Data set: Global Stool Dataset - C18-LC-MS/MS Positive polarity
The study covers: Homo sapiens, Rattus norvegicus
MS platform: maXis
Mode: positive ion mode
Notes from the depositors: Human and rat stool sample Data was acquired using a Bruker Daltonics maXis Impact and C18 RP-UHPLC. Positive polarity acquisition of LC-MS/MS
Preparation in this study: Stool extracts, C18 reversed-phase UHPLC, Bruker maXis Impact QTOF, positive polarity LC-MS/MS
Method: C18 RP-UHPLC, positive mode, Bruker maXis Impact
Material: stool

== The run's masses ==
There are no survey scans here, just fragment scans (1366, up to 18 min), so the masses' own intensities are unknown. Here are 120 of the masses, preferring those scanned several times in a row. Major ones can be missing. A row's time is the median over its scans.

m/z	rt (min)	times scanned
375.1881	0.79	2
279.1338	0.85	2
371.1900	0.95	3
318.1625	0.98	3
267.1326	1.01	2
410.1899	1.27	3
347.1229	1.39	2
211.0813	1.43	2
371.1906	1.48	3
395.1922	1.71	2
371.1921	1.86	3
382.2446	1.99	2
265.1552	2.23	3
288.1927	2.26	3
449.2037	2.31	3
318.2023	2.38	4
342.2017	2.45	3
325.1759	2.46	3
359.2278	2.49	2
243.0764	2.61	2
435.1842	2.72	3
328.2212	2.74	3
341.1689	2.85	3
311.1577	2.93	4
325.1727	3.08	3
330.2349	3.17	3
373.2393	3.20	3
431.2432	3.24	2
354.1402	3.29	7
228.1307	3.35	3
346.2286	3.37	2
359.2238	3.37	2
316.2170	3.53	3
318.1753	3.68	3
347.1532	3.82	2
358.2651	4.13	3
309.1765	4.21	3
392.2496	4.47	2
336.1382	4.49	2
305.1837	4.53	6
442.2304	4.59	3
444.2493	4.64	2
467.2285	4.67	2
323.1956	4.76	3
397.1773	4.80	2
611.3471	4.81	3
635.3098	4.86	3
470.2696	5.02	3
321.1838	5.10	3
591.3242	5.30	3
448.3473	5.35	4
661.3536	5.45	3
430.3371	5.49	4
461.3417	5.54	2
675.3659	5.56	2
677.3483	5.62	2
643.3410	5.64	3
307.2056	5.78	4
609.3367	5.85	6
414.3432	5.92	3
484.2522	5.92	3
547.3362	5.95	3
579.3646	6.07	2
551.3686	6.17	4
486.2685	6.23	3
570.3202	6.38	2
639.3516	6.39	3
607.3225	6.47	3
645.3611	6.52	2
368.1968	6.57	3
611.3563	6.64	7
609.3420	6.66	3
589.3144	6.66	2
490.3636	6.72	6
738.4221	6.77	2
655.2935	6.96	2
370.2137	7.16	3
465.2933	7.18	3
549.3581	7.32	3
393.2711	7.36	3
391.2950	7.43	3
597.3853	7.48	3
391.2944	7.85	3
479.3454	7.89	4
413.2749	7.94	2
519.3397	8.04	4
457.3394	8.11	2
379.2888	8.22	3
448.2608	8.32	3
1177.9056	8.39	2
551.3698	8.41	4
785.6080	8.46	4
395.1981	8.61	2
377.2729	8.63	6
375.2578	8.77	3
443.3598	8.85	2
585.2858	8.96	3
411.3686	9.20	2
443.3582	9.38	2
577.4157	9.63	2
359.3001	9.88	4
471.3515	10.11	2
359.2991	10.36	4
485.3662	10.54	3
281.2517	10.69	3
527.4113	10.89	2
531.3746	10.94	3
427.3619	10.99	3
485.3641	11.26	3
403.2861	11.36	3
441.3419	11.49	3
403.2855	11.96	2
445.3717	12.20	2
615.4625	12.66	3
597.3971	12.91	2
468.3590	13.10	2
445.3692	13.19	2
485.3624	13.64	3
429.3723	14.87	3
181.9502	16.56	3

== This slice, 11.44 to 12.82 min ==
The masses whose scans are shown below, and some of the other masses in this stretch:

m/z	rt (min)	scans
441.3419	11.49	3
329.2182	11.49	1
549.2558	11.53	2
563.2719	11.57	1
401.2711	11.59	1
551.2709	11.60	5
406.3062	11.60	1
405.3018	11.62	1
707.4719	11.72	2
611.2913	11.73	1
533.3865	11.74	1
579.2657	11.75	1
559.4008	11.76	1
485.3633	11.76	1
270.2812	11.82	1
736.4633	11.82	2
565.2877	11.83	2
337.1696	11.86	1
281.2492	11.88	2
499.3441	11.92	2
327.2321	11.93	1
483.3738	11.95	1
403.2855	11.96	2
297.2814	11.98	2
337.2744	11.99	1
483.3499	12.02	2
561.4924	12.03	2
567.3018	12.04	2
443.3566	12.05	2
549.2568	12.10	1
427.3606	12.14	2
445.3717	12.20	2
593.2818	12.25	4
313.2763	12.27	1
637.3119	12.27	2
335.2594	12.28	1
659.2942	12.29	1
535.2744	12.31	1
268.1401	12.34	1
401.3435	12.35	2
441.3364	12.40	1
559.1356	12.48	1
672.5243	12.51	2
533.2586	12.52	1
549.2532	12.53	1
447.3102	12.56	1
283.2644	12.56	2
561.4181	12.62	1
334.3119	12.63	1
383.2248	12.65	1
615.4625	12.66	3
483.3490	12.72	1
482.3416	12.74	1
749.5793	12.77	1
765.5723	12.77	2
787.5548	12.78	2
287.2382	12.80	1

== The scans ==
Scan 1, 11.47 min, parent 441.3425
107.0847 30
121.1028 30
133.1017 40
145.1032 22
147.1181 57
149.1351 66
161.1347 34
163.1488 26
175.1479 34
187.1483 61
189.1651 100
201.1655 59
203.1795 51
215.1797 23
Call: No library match. No confident formula. Small ions: 163.1488 C12H19+, 133.1017 C10H13+.

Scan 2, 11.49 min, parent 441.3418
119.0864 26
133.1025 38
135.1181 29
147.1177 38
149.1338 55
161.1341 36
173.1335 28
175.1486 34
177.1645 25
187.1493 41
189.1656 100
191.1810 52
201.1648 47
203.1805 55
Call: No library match. No confident formula. Small ions: 147.1177 C11H15+, 119.0864 C9H11+.

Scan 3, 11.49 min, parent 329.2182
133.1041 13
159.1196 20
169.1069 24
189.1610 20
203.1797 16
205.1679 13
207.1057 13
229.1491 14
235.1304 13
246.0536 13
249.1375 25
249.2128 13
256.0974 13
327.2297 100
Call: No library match. No confident formula.

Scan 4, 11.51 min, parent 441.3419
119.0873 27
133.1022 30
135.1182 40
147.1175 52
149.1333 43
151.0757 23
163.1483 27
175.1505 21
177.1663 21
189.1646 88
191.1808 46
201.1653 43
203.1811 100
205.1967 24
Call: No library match. No confident formula. Small ions: 163.1483 C12H19+, 149.1333 C11H17+, 147.1175 C11H15+.

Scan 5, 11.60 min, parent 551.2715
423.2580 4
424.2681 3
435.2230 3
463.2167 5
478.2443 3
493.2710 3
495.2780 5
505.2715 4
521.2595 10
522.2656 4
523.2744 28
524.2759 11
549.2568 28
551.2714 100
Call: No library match. No confident formula. Neutral losses: CO to 523.2744, CH2O to 521.2595.

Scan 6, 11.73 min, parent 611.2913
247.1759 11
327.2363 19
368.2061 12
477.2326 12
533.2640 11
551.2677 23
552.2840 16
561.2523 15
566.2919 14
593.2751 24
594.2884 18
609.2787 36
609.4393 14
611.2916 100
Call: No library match. No confident formula. Neutral losses: C2H4O2 to 551.2677.

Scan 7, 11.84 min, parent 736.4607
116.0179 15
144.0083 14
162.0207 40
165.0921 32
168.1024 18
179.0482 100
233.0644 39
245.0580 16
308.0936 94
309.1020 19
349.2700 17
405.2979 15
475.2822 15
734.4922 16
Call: Tentative composition C39H66N3O8S+. A better scan would help confirm this.
Peaks: 162.0207 C5H8NO3S+; 168.1024 C9H14NO2+

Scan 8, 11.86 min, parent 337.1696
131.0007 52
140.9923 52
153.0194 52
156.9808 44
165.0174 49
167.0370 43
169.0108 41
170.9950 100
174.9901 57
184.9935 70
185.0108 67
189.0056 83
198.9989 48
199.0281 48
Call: Likely metal adduct ion.

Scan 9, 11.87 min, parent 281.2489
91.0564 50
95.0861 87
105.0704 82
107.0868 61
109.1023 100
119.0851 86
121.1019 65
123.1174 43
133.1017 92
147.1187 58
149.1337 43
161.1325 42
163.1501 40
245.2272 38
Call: Ion formula C18H33O2+; adduct and structure open. A better scan would help confirm this.

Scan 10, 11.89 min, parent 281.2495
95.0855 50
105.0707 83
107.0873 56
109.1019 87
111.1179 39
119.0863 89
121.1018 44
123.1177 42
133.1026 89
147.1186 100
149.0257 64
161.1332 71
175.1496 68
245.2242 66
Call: Ion formula C18H33O2+; adduct and structure open. A better scan would help confirm this.
Peaks: 95.0855 C7H11+; 105.0707 C8H9+; 109.1019 C8H13+; 111.1179 C8H15+; 119.0863 C9H11+; 121.1018 C9H13+; 123.1177 C9H15+; 245.2242 C18H29+ (2 H2O lost)

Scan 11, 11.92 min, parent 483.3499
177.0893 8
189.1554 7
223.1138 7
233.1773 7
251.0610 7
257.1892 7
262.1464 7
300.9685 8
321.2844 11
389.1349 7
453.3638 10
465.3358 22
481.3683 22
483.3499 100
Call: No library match. No confident formula.

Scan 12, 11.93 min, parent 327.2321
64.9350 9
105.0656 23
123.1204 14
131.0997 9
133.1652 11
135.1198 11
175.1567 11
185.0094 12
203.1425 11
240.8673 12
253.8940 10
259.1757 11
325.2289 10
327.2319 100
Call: Tentative composition C22H31O2+. Much of the strong signal is not assigned to this ion.

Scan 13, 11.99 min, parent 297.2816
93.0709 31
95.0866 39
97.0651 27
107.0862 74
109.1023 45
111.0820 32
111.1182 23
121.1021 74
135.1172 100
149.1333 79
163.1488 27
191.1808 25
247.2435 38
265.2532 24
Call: Tentatively the lipid FA 18:1 methyl ester (C19H36O2, [M+H]+).
Peaks: 93.0709 C7H9+; 95.0866 C7H11+; 97.0651 C6H9O+; 107.0862 C8H11+; 109.1023 C8H13+; 121.1021 C9H13+; 135.1172 C10H15+; 149.1333 C11H17+; 163.1488 C12H19+; 247.2435 C18H31+; 265.2532 C18H33O+ (CH4O lost)

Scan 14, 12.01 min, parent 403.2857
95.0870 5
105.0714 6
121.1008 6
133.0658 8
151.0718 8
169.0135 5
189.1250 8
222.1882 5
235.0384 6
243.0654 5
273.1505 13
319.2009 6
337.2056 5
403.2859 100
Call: Tentative composition C25H39O4+. A better scan would help confirm this.

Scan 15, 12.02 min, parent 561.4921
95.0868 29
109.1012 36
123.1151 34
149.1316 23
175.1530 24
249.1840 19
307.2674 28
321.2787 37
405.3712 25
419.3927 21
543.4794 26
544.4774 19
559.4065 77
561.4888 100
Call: Tentative composition C36H65O4+. A better scan would help confirm this.

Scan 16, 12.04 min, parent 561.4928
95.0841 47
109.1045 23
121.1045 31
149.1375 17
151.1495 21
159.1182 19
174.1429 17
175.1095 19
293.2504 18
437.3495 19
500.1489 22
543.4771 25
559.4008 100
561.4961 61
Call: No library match. No confident formula.

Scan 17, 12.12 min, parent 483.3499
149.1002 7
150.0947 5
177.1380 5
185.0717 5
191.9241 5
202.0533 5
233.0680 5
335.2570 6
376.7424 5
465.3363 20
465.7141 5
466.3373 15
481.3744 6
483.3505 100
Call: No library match. No confident formula. Neutral losses: H2O to 465.3363.

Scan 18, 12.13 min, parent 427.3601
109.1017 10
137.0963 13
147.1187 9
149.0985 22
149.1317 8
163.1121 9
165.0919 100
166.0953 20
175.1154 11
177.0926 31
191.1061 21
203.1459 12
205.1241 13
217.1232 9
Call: Ion formula C29H47O2+; adduct and structure open.
Structure candidates for C29H46O2 [M+H]+, most likely first: 48% CC(C)=CCCC(C)=CCCC(C)CCCC1(C)CCc2c(C)c(O)c(C)c(C)c2O1; 52% other
Peaks: 109.1017 C8H13+; 137.0963 C9H13O+; 149.1317 C11H17+; 163.1121 C11H15O+; 165.0919 C10H13O2+; 191.1061 C12H15O2+; 217.1232 C14H17O2+

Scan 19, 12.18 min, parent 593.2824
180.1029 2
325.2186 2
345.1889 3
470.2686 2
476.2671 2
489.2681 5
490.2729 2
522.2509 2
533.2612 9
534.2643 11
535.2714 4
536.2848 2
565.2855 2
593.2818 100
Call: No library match. No confident formula. Neutral losses: CO to 565.2855, C2H4O2 to 533.2612.

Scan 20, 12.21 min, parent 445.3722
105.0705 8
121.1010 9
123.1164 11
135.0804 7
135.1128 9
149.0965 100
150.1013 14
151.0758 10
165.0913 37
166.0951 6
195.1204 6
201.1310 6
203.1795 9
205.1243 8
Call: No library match. Tentative formulas, best first: C26H53O3S+ 0.10. Small ions: 149.0965 C10H13O+, 123.1164 C9H15+, 121.1010 C9H13+, 105.0705 C8H9+.

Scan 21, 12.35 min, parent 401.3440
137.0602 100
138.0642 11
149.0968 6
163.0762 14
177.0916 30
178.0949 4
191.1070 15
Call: Tentative composition C27H45O2+. A better scan would help confirm this.
Structure candidates for C27H44O2 [M+H]+, most likely first: 19% CC(=CCCC1(C)CCc2cc(O)cc(C)c2O1)CCCC(C)CCCC(C)C; 81% other
Peaks: 137.0602 C8H9O2+; 149.0968 C10H13O+; 163.0762 C10H11O2+; 177.0916 C11H13O2+; 191.1070 C12H15O2+

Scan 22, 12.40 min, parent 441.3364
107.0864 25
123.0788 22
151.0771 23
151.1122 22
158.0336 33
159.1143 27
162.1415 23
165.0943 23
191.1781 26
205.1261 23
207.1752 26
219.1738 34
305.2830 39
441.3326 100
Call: Tentative composition C29H45O3+. Much of the strong signal is not assigned to this ion.

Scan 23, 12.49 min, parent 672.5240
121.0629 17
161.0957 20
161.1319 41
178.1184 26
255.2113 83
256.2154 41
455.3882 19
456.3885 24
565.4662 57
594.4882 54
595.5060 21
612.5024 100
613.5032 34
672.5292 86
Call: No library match. No confident formula. Neutral losses: C2H4O2 to 612.5024. Small ions: 161.1319 C12H17+.

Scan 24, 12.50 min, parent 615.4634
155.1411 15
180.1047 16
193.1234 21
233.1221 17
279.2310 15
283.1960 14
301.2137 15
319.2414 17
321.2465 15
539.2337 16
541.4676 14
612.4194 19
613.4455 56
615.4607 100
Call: Tentative composition C36H64NaO6+. A better scan would help confirm this.

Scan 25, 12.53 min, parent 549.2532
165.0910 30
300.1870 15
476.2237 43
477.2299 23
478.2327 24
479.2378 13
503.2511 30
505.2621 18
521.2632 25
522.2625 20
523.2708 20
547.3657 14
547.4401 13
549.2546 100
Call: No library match. No confident formula. Neutral losses: CO2 to 505.2621.

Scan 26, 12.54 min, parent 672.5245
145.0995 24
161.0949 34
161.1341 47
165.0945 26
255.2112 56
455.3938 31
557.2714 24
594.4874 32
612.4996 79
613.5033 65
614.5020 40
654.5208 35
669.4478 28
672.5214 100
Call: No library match. No confident formula. Neutral losses: C2H4O2 to 612.4996.

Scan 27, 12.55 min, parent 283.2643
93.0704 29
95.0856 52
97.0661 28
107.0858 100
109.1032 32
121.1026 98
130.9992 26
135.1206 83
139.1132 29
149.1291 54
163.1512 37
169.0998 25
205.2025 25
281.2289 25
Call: Tentative composition C18H35O2+. Much of the strong signal is not assigned to this ion.

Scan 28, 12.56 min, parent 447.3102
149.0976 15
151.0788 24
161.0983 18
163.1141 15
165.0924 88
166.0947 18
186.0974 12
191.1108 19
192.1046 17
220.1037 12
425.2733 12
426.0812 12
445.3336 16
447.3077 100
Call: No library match. No confident formula.

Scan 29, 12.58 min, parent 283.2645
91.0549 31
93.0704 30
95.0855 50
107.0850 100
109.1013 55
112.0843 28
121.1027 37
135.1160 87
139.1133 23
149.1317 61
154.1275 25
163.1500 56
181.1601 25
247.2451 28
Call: Tentative composition C18H35O2+.

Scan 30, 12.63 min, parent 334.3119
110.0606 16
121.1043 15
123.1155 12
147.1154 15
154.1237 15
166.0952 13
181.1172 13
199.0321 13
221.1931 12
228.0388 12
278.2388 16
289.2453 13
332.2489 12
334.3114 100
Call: Tentative composition C22H40NO+. A better scan would help confirm this. Much of the strong signal is not assigned to this ion.

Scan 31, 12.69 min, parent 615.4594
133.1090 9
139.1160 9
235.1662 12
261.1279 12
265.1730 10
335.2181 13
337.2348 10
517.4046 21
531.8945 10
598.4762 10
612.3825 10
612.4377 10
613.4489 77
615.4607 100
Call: Tentative composition C36H64NaO6+. This spectrum alone may not be enough to confirm it.

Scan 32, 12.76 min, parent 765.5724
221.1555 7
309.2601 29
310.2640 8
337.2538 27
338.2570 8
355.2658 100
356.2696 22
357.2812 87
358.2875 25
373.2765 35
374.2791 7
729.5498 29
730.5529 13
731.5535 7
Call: Tentative composition C48H77O7+. A better scan would help confirm this.

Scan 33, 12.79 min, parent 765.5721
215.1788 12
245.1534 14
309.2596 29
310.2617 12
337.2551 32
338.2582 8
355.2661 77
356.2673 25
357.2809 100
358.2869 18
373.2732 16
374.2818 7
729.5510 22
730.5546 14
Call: Tentative composition C48H77O7+. A better scan would help confirm this.
Structure candidates for C48H76O7 [M+H]+, most likely first: 10% CC(CCC(=O)OC1CCC2(C)C(CCC3C2CC(O)C2(C)C(C(C)CCC(=O)O)CCC32)C1)C1CCC2C3CCC4CC(O)CCC4(C)C3CC(=O)C12C; 5% CC(CCC(=O)OC1CCC2(C)C(C1)CC(O)C1C2CCC2(C)C(C(C)CCC(=O)O)CCC12)C1CCC2C3C(=O)CC4CC(O)CCC4(C)C3CCC12C; 85% other
Peaks: 215.1788 C16H23+; 245.1534 C16H21O2+; 337.2551 C17H37O6+; 357.2809 C24H37O2+; 373.2732 C24H37O3+

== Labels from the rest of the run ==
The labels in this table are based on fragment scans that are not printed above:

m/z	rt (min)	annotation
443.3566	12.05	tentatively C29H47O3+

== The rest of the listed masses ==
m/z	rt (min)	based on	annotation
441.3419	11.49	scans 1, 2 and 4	not assigned
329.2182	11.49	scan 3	not assigned
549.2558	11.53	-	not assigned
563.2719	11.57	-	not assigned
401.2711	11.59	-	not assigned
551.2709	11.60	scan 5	not assigned
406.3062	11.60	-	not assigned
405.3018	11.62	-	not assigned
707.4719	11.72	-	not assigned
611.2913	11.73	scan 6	not assigned
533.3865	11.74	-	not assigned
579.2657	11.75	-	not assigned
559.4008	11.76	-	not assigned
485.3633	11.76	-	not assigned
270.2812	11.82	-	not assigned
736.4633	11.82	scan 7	tentatively C39H66N3O8S+
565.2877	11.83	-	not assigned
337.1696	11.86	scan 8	probably a metal adduct ion
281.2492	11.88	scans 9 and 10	probably C18H33O2+
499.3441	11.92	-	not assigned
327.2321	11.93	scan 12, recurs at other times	tentatively C22H31O2+ (the spectrum may be mixed) (perhaps background, or a peak's tail)
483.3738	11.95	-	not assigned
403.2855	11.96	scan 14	tentatively C25H39O4+
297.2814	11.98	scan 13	tentatively FA 18:1 methyl ester, C19H36O2 [M+H]+
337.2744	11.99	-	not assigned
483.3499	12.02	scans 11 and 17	not assigned
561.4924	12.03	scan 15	tentatively C36H65O4+
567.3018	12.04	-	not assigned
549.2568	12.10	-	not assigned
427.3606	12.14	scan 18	C29H47O2+
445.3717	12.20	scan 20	not assigned
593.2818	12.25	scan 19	not assigned
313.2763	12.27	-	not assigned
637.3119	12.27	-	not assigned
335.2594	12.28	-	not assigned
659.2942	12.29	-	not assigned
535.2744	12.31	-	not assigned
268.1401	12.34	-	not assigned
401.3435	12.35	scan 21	tentatively C27H45O2+
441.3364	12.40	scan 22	tentatively C29H45O3+ (the spectrum may be mixed)
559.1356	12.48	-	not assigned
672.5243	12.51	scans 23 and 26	not assigned
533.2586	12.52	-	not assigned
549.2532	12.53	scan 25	not assigned
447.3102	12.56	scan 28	not assigned
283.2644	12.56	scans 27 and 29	tentatively C18H35O2+ (the spectrum may be mixed)
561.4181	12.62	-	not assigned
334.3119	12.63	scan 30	tentatively C22H40NO+ (the spectrum may be mixed)
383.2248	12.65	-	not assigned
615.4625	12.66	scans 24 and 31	tentatively C36H64NaO6+
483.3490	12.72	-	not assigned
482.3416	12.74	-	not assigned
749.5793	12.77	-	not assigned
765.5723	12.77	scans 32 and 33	tentatively C48H77O7+
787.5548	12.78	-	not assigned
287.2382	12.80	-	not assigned